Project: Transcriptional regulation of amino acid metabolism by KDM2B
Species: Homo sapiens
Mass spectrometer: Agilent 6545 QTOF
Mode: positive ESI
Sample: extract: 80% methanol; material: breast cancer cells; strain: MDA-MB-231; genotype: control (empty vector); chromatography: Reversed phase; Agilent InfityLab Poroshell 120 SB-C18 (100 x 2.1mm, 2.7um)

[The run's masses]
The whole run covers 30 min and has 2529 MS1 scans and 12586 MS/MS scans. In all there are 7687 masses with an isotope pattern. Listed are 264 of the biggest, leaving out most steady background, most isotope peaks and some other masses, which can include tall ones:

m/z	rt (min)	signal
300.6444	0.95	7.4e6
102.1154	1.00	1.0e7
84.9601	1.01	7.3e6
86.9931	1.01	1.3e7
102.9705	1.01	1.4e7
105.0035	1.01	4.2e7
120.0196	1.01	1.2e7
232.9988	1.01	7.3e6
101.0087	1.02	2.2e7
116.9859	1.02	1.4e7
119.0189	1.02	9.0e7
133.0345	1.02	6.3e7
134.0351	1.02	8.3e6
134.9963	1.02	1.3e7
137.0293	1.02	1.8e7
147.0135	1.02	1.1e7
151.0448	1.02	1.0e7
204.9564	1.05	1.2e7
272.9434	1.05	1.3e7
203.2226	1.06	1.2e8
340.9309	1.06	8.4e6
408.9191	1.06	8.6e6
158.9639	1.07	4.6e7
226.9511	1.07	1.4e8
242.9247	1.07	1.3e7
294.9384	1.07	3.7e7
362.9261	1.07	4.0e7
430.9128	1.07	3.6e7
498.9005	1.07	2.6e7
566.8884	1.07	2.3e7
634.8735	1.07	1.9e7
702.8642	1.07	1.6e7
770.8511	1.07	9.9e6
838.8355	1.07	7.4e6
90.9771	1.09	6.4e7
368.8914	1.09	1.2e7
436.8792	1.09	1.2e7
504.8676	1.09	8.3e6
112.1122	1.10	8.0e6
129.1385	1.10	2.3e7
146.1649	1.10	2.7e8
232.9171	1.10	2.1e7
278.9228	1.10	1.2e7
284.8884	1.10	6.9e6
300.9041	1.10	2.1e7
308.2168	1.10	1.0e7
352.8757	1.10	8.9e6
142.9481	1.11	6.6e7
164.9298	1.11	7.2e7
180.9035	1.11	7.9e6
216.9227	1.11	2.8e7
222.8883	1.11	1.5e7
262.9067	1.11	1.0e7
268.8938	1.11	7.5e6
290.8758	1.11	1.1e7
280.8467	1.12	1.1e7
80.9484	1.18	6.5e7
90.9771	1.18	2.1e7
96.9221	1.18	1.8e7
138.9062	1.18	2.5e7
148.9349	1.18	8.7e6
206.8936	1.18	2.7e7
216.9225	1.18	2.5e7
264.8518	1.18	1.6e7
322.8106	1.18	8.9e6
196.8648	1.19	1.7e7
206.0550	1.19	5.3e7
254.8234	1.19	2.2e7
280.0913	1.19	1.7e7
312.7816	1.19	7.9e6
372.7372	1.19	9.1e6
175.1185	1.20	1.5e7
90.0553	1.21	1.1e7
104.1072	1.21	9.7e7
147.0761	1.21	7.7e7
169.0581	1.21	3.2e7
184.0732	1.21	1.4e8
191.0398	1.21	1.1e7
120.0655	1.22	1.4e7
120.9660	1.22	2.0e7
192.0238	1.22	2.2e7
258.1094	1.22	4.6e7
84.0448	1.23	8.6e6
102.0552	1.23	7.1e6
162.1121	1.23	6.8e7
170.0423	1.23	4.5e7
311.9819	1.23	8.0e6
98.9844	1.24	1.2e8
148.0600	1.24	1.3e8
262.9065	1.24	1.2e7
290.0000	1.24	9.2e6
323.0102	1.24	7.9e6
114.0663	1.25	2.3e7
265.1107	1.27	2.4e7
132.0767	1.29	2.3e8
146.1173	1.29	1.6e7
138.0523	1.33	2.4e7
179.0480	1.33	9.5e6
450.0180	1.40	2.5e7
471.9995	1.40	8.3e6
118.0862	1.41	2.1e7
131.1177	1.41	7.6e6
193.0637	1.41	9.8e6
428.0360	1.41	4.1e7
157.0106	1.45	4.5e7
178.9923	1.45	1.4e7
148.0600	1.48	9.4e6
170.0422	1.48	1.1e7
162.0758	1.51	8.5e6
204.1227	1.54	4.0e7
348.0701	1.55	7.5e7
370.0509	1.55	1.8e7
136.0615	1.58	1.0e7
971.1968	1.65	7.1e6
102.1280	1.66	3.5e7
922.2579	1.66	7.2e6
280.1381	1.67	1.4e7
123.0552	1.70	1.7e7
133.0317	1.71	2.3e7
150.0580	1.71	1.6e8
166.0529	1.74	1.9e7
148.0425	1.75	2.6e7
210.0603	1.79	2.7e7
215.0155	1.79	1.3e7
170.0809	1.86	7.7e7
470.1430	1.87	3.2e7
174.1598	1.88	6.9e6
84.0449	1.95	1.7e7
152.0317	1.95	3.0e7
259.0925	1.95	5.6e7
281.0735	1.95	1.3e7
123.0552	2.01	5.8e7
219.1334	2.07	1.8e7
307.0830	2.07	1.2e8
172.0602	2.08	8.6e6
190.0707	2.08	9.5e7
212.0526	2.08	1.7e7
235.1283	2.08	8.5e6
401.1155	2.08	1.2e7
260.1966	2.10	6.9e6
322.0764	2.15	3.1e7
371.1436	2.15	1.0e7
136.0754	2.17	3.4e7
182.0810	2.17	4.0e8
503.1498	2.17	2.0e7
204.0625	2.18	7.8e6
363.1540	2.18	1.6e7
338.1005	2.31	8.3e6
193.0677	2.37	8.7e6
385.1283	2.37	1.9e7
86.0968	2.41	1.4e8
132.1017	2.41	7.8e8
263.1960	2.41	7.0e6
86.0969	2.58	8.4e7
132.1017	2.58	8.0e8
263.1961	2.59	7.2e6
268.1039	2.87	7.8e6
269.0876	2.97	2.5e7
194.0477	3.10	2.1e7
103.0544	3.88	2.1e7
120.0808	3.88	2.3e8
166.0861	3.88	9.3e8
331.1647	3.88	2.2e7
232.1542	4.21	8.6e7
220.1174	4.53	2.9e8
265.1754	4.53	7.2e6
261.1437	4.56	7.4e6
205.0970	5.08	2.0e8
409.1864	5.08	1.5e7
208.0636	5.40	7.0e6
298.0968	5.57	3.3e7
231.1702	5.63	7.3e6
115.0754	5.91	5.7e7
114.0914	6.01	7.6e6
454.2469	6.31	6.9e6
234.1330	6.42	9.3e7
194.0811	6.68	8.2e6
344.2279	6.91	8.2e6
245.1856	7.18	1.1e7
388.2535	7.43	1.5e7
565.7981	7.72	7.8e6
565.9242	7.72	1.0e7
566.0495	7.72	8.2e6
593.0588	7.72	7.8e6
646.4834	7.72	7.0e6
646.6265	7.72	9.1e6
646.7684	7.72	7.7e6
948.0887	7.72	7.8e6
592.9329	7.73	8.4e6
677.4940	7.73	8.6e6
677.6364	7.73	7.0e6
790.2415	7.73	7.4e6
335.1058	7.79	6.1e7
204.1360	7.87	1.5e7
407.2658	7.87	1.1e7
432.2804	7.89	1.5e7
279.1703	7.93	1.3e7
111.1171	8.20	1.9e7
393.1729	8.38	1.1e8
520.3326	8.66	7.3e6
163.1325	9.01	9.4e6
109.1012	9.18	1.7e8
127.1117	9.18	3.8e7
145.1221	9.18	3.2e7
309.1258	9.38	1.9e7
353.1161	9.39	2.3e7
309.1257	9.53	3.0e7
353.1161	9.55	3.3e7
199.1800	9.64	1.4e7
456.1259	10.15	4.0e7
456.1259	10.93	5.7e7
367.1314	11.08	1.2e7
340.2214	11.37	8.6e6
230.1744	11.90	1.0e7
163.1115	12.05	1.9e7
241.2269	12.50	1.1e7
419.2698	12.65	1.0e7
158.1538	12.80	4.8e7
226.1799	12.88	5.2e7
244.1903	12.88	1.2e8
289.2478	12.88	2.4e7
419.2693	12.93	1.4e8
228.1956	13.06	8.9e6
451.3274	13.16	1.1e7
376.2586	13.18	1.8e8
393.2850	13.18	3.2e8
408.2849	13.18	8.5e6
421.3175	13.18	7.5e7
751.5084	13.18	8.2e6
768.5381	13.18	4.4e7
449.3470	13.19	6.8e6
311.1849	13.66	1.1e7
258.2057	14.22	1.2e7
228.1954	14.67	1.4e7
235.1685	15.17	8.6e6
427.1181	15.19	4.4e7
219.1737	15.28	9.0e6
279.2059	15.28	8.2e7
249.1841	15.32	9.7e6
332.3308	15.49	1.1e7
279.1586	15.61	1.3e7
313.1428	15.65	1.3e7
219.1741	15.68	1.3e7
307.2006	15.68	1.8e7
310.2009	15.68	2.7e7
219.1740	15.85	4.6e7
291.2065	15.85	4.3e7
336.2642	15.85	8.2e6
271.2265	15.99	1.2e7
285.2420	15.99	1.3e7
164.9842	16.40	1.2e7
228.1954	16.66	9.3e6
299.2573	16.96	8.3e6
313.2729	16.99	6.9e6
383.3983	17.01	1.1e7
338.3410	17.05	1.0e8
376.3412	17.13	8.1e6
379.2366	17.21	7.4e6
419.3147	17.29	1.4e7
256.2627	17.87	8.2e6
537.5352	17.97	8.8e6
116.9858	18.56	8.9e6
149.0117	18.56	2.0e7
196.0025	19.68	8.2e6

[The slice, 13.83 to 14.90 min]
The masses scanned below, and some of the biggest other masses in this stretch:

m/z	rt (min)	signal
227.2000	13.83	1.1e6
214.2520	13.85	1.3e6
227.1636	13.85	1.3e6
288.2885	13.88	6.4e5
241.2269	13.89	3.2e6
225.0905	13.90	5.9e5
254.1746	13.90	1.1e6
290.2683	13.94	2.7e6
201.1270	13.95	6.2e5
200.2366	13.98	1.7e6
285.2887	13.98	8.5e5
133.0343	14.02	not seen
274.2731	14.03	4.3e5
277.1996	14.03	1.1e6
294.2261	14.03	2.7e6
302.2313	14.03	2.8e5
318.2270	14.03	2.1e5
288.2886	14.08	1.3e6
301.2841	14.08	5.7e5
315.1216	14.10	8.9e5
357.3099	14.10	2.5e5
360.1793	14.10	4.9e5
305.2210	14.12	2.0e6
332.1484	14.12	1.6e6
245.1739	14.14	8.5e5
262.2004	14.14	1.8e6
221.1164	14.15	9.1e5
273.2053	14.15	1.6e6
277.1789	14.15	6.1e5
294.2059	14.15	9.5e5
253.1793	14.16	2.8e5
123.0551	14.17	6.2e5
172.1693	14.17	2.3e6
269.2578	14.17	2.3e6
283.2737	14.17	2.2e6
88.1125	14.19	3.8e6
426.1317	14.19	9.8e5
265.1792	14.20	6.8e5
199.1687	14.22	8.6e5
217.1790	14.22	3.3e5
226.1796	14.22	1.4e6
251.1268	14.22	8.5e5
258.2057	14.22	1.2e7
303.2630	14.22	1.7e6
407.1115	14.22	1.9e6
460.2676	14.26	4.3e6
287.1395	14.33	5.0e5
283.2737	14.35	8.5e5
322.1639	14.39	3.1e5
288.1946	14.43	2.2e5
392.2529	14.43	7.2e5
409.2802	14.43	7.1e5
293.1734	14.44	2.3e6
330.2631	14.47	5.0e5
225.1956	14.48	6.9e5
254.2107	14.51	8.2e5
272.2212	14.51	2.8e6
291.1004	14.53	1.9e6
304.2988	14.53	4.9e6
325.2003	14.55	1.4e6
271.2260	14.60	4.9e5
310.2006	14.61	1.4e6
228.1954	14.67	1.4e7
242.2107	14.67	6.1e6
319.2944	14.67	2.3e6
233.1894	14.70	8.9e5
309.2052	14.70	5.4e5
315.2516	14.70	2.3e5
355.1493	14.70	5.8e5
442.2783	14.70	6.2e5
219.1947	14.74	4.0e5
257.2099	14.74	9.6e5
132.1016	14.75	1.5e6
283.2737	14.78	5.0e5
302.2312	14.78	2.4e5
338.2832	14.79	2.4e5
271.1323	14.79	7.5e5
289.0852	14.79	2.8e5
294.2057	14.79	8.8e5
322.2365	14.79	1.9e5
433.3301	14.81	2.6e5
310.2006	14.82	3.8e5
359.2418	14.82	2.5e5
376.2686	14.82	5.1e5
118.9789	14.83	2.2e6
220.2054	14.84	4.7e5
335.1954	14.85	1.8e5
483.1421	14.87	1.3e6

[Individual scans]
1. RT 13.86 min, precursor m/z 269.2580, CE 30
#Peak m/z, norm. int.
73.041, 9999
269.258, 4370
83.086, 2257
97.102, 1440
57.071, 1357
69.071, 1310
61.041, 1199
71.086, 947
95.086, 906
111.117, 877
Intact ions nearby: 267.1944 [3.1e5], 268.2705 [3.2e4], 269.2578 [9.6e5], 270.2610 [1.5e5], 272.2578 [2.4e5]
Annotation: Likely formula C16H32N2O ([M+H]+, ion C16H33N2O+). Estimated probability 0.79.
Fragment ions: 57.071 C4H9+ | 69.071 C5H9+ | 71.086 C5H11+ | 73.041 C2H5N2O+ | 83.086 C6H11+ | 95.086 C7H11+ | 97.102 C7H13+ | 111.117 C8H15+ | 269.258 C16H33N2O+ (precursor)

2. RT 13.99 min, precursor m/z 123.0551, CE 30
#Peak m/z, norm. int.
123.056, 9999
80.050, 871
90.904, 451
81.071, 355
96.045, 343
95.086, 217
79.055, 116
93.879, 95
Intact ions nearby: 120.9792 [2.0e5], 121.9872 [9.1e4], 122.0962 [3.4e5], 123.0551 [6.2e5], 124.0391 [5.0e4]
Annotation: [M+H]+ of C6H6N2O, probably Nicotinamide, NC(=O)c1cccnc1.

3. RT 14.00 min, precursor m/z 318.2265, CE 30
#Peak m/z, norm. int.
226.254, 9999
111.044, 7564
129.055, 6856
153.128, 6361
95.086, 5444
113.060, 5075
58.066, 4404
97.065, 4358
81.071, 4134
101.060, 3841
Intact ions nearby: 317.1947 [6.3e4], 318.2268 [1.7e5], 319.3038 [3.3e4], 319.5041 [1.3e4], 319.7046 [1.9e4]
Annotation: Ion formula C16H32NO5+; adduct and structure open. Estimated probability 0.97.
Fragment ions: 81.071 C6H9+ | 95.086 C7H11+ | 97.065 C6H9O+ | 101.060 C5H9O2+ | 111.044 C6H7O2+ | 113.060 C6H9O2+ | 129.055 C6H9O3+ | 153.128 C10H17O+

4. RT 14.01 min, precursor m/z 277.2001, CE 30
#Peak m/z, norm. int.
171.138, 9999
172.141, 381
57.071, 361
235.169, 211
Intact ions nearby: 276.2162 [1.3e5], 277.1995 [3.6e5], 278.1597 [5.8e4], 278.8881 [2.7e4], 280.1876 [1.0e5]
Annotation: Likely formula C14H28O5 ([M+H]+, ion C14H29O5+). Estimated probability 1.00. Likely class: Fatty Acyls.
Ranked candidates for C14H28O5 [M+H]+: 2-[2-(2-hydroxyethoxy)ethoxy]ethyl octanoate, CCCCCCCC(=O)OCCOCCOCCO: 0.46 | not listed: 0.54
Fragment ions: 171.138 C10H19O2+

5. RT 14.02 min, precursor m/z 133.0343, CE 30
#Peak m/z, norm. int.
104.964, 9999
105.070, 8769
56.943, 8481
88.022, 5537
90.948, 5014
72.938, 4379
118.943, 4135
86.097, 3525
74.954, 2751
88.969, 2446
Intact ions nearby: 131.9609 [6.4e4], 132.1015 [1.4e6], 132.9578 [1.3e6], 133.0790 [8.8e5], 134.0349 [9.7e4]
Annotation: Reads as inorganic or metal-containing ion. Estimated probability 0.80.

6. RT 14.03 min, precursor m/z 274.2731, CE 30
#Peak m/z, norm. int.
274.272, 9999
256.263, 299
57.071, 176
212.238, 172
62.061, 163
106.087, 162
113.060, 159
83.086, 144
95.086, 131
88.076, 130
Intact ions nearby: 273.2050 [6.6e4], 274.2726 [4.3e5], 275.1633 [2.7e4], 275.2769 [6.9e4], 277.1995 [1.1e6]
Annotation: Losses from the precursor: H2O to 256.263. Low-mass fragments fit 106.087 C4H12NO2+, 88.076 C4H10NO+. No confident formula. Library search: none.

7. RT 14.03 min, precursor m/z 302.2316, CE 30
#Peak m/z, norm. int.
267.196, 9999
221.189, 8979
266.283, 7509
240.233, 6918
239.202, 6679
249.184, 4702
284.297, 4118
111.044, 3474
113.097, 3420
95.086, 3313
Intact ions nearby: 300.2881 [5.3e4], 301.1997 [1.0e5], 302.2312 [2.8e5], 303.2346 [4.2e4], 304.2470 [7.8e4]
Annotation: Ion formula C16H32NO4+; adduct and structure open. Estimated probability 0.98.
Fragment ions: 95.086 C7H11+ | 111.044 C6H7O2+ | 113.097 C7H13O+ | 239.202 C15H27O2+ | 240.233 C15H30NO+ | 267.196 C16H27O3+

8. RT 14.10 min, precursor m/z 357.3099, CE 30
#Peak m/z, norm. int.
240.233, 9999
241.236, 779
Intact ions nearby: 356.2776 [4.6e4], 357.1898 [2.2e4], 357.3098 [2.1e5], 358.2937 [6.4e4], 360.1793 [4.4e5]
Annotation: Ion formula C20H41N2O3+; adduct and structure open. Estimated probability 0.98.
Fragment ions: 240.233 C15H30NO+

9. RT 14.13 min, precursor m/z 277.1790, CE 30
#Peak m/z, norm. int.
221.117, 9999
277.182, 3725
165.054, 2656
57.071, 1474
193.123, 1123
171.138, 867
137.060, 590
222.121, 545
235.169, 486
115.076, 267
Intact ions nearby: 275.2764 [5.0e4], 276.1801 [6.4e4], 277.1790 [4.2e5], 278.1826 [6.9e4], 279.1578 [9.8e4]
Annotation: Likely formula C17H24O3 ([M+H]+, ion C17H25O3+). Estimated probability 0.96.
Fragment ions: 57.071 C4H9+ | 137.060 C8H9O2+ | 165.054 C9H9O3+ | 171.138 C10H19O2+ | 193.123 C12H17O2+ | 221.117 C13H17O3+ | 235.169 C15H23O2+ | 277.182 C17H25O3+ (precursor)

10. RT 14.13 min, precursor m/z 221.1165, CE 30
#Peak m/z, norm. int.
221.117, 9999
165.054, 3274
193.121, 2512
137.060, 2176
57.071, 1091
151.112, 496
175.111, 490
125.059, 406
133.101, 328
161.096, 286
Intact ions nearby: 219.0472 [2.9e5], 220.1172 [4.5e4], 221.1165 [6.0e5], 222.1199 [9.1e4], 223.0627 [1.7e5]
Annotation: Appears at about the same time as scan 9, which has this ion among its fragments, so it may be a piece broken off in the ion source. Going by this scan only: Ion formula C13H17O3+; adduct and structure open. Estimated probability 1.00.
Fragment ions: 57.071 C4H9+ | 125.059 C7H9O2+ | 133.101 C10H13+ | 137.060 C8H9O2+ | 151.112 C10H15O+ | 161.096 C11H13O+ | 165.054 C9H9O3+ | 175.111 C12H15O+ | 221.117 C13H17O3+ (precursor)

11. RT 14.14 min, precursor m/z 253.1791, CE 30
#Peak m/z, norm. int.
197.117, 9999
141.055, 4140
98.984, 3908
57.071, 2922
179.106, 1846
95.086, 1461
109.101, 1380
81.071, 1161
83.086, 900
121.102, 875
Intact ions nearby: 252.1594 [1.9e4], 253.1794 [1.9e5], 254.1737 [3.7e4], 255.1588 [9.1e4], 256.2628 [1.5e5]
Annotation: Likely formula C15H24O3 ([M+H]+, ion C15H25O3+). Estimated probability 0.93.
Fragment ions: 57.071 C4H9+ | 81.071 C6H9+ | 83.086 C6H11+ | 95.086 C7H11+ | 109.101 C8H13+ | 121.102 C9H13+ | 141.055 C7H9O3+ | 197.117 C11H17O3+

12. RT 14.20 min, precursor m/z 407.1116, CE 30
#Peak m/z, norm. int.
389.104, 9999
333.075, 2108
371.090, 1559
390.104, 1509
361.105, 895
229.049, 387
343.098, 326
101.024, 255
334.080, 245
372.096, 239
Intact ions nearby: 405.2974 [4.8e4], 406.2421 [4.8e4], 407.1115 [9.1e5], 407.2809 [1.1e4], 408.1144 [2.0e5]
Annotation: Likely formula C23H18O7 ([M+H]+, ion C23H19O7+). Estimated probability 0.95. Likely class: Benzene and substituted derivatives.
Ranked candidates for C23H18O7 [M+H]+: O=C(O)CCC(=O)c1ccc(Oc2ccc(Oc3ccc(C(=O)O)cc3)cc2)cc1 (in silico): 0.19 | not listed: 0.81
Fragment ions: 389.104 C23H17O6+

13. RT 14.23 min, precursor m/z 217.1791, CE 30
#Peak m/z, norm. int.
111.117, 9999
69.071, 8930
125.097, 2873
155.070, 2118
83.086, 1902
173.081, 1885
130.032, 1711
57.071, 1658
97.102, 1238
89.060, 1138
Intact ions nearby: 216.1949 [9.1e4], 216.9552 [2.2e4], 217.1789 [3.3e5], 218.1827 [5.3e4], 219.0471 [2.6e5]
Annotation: Likely formula C12H24O3 ([M+H]+, ion C12H25O3+). Estimated probability 0.97.
Fragment ions: 57.071 C4H9+ | 69.071 C5H9+ | 83.086 C6H11+ | 97.102 C7H13+ | 111.117 C8H15+

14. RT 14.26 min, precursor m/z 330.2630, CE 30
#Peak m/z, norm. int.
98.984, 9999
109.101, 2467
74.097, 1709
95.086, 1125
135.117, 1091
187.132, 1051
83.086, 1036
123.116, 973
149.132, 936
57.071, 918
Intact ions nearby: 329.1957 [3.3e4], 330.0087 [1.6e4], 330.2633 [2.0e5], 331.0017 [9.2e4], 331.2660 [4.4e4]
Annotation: Likely formula C18H32O4 ([M+NH4]+, ion C18H36NO4+). Some main peaks are unassigned, so the spectrum may be mixed.

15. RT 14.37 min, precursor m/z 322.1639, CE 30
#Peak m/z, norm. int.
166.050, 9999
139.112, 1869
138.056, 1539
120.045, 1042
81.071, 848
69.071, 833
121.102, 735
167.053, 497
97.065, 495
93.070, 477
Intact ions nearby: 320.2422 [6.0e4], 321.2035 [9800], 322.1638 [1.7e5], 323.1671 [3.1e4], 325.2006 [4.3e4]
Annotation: Ion formula C17H24NO5+; adduct and structure open. Estimated probability 0.94.
Fragment ions: 69.071 C5H9+ | 81.071 C6H9+ | 93.070 C7H9+ | 97.065 C6H9O+ | 120.045 C7H6NO+ | 121.102 C9H13+ | 138.056 C7H8NO2+ | 139.112 C9H15O+ | 166.050 C8H8NO3+

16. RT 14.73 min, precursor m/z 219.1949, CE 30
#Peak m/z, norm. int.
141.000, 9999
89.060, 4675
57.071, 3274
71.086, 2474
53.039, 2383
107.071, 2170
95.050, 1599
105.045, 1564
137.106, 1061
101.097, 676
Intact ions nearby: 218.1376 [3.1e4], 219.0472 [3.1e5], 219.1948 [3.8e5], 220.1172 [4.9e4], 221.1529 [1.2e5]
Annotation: Ion formula C12H27O3+; adduct and structure open. Estimated probability 0.99. Likely class: Organooxygen compounds.
Fragment ions: 53.039 C4H5+ | 57.071 C4H9+ | 71.086 C5H11+ | 101.097 C6H13O+ | 107.071 C4H11O3+

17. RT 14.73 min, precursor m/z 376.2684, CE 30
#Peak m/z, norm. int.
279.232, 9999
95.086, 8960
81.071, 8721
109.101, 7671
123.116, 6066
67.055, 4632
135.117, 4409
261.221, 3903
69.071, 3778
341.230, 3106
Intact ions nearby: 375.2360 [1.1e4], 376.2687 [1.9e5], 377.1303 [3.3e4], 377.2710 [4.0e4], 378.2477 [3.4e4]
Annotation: Likely formula C19H34O6 ([M+NH4]+, ion C19H38NO6+). Estimated probability 0.75.
Fragment ions: 67.055 C5H7+ | 69.071 C5H9+ | 81.071 C6H9+ | 95.086 C7H11+ | 109.101 C8H13+ | 123.116 C9H15+ | 135.117 C10H15+ | 261.221 C18H29O+ | 279.232 C18H31O2+

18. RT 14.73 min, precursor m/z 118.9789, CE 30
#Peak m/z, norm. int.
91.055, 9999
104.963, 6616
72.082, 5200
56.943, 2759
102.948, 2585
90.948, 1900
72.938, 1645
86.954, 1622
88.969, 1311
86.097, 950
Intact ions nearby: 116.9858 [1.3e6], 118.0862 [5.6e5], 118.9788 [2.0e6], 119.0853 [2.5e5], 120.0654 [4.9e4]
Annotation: Reads as inorganic or metal-containing ion. A better scan would help confirm this. Estimated probability 0.78.

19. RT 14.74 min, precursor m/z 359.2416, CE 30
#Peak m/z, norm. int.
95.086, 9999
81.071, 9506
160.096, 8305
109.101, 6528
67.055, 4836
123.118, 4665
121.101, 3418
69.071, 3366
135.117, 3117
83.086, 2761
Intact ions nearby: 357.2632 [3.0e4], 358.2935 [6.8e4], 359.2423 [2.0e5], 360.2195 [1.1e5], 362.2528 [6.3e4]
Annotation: Comes out with scan 17, and the two masses fit one molecule, C19H34O6, as [M+NH4]+ there and [M+H]+ here. So this ion is probably C19H35O6+.
Fragment ions: 67.055 C5H7+ | 69.071 C5H9+ | 81.071 C6H9+ | 83.086 C6H11+ | 95.086 C7H11+ | 109.101 C8H13+ | 121.101 C9H13+ | 123.118 C9H15+ | 135.117 C10H15+

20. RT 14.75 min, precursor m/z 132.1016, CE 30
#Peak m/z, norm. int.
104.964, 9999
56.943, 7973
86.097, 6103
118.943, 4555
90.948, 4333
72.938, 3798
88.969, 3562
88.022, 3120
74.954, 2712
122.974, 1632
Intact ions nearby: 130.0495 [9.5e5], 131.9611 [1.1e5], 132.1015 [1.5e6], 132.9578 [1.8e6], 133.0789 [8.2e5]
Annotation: Ion formula C6H14NO2+; adduct and structure open. Some main peaks are unassigned, so the spectrum may be mixed.

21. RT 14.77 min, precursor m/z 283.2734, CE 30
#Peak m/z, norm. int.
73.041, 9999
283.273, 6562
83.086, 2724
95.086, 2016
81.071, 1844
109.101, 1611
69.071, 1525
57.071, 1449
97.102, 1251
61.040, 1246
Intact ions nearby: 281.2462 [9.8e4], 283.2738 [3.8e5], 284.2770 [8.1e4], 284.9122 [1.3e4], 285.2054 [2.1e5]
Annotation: Low-mass fragments fit 109.101 C8H13+, 97.102 C7H13+, 95.086 C7H11+, 83.086 C6H11+, 69.071 C5H9+. No confident formula. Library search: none.

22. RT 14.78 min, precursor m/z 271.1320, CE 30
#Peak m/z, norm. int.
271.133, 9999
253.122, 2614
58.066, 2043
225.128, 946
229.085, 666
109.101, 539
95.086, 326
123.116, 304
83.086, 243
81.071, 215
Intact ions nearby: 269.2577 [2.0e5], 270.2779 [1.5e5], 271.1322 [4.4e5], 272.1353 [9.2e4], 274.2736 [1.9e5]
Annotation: Likely formula C17H18O3 ([M+H]+, ion C17H19O3+).

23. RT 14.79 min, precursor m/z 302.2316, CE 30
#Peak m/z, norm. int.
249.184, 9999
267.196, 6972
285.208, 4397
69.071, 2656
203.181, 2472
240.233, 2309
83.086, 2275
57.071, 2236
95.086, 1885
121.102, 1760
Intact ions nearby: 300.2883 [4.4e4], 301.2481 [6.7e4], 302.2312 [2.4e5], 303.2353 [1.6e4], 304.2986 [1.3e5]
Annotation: Ion formula C16H32NO4+; adduct and structure open. Estimated probability 1.00.
Fragment ions: 57.071 C4H9+ | 69.071 C5H9+ | 83.086 C6H11+ | 95.086 C7H11+ | 121.102 C9H13+ | 203.181 C15H23+ | 240.233 C15H30NO+ | 267.196 C16H27O3+

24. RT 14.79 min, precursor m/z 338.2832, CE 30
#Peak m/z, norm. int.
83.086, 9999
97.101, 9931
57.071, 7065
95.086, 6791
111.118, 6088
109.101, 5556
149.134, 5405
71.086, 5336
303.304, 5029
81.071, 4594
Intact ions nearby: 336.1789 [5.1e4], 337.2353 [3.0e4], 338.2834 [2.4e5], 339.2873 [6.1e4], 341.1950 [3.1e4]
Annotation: Low-mass fragments fit 111.118 C8H15+, 109.101 C8H13+, 97.101 C7H13+, 95.086 C7H11+, 83.086 C6H11+, 81.071 C6H9+, 71.086 C5H11+. No confident formula. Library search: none.

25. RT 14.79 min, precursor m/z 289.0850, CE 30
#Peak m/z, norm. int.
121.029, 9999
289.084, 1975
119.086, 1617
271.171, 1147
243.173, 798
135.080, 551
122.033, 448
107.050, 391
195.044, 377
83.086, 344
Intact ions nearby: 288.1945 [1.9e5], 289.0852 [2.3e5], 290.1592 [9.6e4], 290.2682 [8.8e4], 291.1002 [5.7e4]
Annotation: Likely formula C19H12O3 ([M+H]+, ion C19H13O3+). Estimated probability 0.83.
Ranked candidates for C19H12O3 [M+H]+: O=C(c1ccc2oc3ccccc3c2c1)c1ccccc1O (in silico): 0.06 | O=C(c1ccc(O)cc1)c1ccc2oc3ccccc3c2c1 (in silico): 0.03 | O=C(c1ccc(O)cc1)c1cc2c(ccc3ccccc32)o1 (in silico): 0.03 | not listed: 0.88
Fragment ions: 121.029 C7H5O2+ | 289.084 C19H13O3+ (precursor)

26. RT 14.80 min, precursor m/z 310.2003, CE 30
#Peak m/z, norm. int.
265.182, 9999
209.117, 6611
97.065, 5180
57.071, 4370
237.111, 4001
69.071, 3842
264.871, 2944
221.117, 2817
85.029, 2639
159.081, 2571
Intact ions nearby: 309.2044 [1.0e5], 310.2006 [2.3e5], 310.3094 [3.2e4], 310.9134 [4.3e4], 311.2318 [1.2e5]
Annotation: Likely formula C17H24O4 ([M+NH4]+, ion C17H28NO4+). Estimated probability 0.87.
Fragment ions: 57.071 C4H9+ | 69.071 C5H9+ | 85.029 C4H5O2+ | 97.065 C6H9O+ | 159.081 C11H11O+ | 209.117 C12H17O3+ | 221.117 C13H17O3+

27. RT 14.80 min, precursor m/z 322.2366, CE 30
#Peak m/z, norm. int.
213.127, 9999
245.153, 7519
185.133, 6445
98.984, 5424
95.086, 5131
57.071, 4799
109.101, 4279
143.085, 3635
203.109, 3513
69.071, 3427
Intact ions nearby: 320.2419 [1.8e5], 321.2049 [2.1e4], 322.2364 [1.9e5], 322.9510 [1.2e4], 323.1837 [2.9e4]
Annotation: Best ion formula, uncertain: C19H32NO3+.

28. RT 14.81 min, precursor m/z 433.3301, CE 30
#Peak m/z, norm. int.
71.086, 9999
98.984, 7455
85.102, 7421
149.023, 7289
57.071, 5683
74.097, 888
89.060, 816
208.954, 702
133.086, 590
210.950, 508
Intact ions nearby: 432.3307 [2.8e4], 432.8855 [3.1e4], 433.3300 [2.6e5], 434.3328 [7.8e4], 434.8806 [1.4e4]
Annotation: Likely formula C27H44O4 ([M+H]+, ion C27H45O4+). Estimated probability 0.88. Likely class: Benzene and substituted derivatives.
Ranked candidates for C27H44O4 [M+H]+: CC(C)CCCCCCCOC(=O)c1ccccc1C(=O)OCCCCCCC(C)C: 0.14 | 2-O-decyl 1-O-nonyl benzene-1,2-dicarboxylate, CCCCCCCCCCOC(=O)c1ccccc1C(=O)OCCCCCCCCC: 0.09 | not listed: 0.77
Fragment ions: 57.071 C4H9+ | 71.086 C5H11+ | 85.102 C6H13+ | 149.023 C8H5O3+

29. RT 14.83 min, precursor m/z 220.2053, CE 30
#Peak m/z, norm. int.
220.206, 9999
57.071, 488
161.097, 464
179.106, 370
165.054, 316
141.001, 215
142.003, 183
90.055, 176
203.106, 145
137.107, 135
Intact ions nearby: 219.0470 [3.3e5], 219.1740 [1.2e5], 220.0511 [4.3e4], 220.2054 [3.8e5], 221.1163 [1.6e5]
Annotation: Best ion formula, uncertain: C15H26N+.

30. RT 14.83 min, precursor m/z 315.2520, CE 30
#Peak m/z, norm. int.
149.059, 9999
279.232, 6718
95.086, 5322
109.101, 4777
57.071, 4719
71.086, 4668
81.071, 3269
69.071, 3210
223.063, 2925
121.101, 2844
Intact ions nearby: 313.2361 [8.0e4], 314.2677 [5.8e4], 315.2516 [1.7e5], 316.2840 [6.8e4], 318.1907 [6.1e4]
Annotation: Likely formula C18H34O4 ([M+H]+, ion C18H35O4+). Estimated probability 0.83.
Fragment ions: 57.071 C4H9+ | 69.071 C5H9+ | 71.086 C5H11+ | 81.071 C6H9+ | 95.086 C7H11+ | 109.101 C8H13+ | 121.101 C9H13+ | 279.232 C18H31O2+

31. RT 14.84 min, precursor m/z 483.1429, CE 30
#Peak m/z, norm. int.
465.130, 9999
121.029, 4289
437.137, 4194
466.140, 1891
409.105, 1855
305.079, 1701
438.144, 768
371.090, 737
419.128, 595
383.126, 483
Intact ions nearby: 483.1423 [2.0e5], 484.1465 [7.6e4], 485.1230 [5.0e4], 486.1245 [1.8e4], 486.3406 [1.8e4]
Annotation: Likely formula C29H22O7 ([M+H]+, ion C29H23O7+).

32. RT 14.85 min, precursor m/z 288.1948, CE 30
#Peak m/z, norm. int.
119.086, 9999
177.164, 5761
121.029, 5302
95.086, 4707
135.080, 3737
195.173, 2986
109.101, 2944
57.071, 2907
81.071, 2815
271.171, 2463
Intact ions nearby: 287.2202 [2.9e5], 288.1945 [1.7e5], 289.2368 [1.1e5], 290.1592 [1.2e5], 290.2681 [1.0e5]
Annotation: Likely formula C18H22O2 ([M+NH4]+, ion C18H26NO2+). Estimated probability 0.74.
Fragment ions: 57.071 C4H9+ | 81.071 C6H9+ | 95.086 C7H11+ | 109.101 C8H13+ | 119.086 C9H11+ | 121.029 C7H5O2+ | 135.080 C9H11O+ | 177.164 C13H21+ | 271.171 C18H23O2+

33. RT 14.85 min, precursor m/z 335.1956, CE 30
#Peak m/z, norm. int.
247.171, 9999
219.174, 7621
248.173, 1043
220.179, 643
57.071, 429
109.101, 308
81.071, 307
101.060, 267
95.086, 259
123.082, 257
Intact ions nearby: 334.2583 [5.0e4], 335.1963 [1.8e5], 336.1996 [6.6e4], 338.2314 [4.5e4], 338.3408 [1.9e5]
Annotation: Tentative formulas, best first: C18H27N2O4+ 0.74. The first would be C18H26N2O4 as [M+H]+. Assuming C18H27N2O4+: fragment formulas: 247.171 C16H23O2+, 219.174 C15H23O+, 57.071 C4H9+. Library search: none.

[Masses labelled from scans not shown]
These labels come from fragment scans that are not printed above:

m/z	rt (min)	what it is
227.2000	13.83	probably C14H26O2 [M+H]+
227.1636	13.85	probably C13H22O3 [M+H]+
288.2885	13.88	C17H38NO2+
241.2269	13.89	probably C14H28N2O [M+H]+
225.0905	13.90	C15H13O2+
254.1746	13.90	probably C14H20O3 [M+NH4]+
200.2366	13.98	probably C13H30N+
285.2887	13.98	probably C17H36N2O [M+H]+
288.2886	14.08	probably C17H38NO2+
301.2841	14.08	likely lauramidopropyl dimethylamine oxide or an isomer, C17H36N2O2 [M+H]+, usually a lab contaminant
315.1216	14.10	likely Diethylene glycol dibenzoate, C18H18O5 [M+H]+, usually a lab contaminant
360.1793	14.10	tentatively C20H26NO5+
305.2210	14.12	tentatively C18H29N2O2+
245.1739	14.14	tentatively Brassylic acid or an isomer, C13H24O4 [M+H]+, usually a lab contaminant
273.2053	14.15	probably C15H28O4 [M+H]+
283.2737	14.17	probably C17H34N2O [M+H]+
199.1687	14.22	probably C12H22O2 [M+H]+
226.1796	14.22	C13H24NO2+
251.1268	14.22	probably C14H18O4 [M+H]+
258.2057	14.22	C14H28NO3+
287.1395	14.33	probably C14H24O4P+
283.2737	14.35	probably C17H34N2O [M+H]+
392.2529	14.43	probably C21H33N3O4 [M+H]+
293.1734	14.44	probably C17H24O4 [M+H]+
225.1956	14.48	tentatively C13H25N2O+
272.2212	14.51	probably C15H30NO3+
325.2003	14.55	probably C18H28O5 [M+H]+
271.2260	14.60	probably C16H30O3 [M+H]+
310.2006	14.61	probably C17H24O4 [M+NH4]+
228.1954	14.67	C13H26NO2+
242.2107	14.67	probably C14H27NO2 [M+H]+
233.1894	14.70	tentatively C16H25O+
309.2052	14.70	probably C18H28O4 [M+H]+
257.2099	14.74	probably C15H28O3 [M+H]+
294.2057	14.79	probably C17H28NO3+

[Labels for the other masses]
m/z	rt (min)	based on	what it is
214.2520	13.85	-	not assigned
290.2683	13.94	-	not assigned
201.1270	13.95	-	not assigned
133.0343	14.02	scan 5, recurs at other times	probably an inorganic or metal-containing ion (not in the survey scan, so doubtful) (perhaps background, or a peak's tail)
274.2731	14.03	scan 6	not assigned
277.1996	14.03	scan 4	probably C14H28O5 [M+H]+
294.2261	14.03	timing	probably [M+NH4]+ of the molecule that gives 277.1996 (C14H28O5)
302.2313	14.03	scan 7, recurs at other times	C16H32NO4+ (perhaps background, or a peak's tail)
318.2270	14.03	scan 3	C16H32NO5+
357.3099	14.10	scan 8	C20H41N2O3+
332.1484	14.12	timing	probably [M+NH4]+ of the molecule that gives 315.1216 (likely Diethylene glycol dibenzoate), usually a lab contaminant
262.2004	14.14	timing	probably [M+NH4]+ of the molecule that gives 245.1739 (tentatively Brassylic acid or an isomer), usually a lab contaminant
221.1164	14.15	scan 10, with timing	C13H17O3+, probably an in-source fragment of the molecule that gives 277.1789 (C17H24O3)
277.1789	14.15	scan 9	probably C17H24O3 [M+H]+
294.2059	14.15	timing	probably [M+NH4]+ of the molecule that gives 277.1789 (C17H24O3)
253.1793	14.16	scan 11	probably C15H24O3 [M+H]+
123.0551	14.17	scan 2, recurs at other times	likely Nicotinamide, C6H6N2O [M+H]+ (perhaps background, or a peak's tail)
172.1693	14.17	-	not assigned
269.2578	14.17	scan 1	probably C16H32N2O [M+H]+
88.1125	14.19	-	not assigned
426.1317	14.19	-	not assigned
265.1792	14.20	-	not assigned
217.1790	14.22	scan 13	probably C12H24O3 [M+H]+
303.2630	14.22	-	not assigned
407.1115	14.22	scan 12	probably C23H18O7 [M+H]+
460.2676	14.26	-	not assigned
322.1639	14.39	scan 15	C17H24NO5+
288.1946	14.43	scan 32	probably C18H22O2 [M+NH4]+
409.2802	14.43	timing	probably [M+NH4]+ of the molecule that gives 392.2529 (C21H33N3O4)
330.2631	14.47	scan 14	probably C18H32O4 [M+NH4]+ (the spectrum may be mixed)
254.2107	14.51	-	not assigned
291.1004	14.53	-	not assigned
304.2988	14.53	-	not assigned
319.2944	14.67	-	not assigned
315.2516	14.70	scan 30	probably C18H34O4 [M+H]+
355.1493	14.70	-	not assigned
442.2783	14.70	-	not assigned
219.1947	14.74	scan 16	C12H27O3+
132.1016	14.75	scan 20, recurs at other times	probably C6H14NO2+ (the spectrum may be mixed) (perhaps background, or a peak's tail)
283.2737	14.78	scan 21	not assigned
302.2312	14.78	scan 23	C16H32NO4+
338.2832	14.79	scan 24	not assigned
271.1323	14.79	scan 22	probably C17H18O3 [M+H]+
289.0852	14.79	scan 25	probably C19H12O3 [M+H]+
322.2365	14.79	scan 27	tentatively C19H32NO3+
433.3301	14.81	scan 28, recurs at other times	probably C27H44O4 [M+H]+ (perhaps background, or a peak's tail)
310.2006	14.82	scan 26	probably C17H24O4 [M+NH4]+
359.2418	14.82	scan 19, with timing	probably [M+H]+ of the molecule that gives 376.2686 (C19H34O6)
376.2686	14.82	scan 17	probably C19H34O6 [M+NH4]+
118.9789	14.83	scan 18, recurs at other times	probably an inorganic or metal-containing ion (perhaps background, or a peak's tail)
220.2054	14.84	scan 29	tentatively C15H26N+
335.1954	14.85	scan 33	not assigned
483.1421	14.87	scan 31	probably C29H22O7 [M+H]+

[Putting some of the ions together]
- At 14.03 min, 2 masses probably come from one molecule, C14H28O5: 277.1996 [M+H]+ and 294.2261 [M+NH4]+.
- At 14.10 min, 2 masses probably come from one molecule, likely Diethylene glycol dibenzoate (C18H18O5), usually a lab contaminant: 315.1216 [M+H]+ and 332.1484 [M+NH4]+.
- At 14.14 min, 2 masses probably come from one molecule, tentatively Brassylic acid or an isomer (C13H24O4), usually a lab contaminant: 245.1739 [M+H]+ and 262.2004 [M+NH4]+.
- At 14.15 min, 3 masses probably come from one molecule, C17H24O3: 277.1789 [M+H]+, 294.2059 [M+NH4]+ and 221.1164 fragment.
- At 14.43 min, 2 masses probably come from one molecule, C21H33N3O4: 392.2529 [M+H]+ and 409.2802 [M+NH4]+.
- At 14.82 min, 2 masses probably come from one molecule, C19H34O6: 376.2686 [M+NH4]+ and 359.2418 [M+H]+.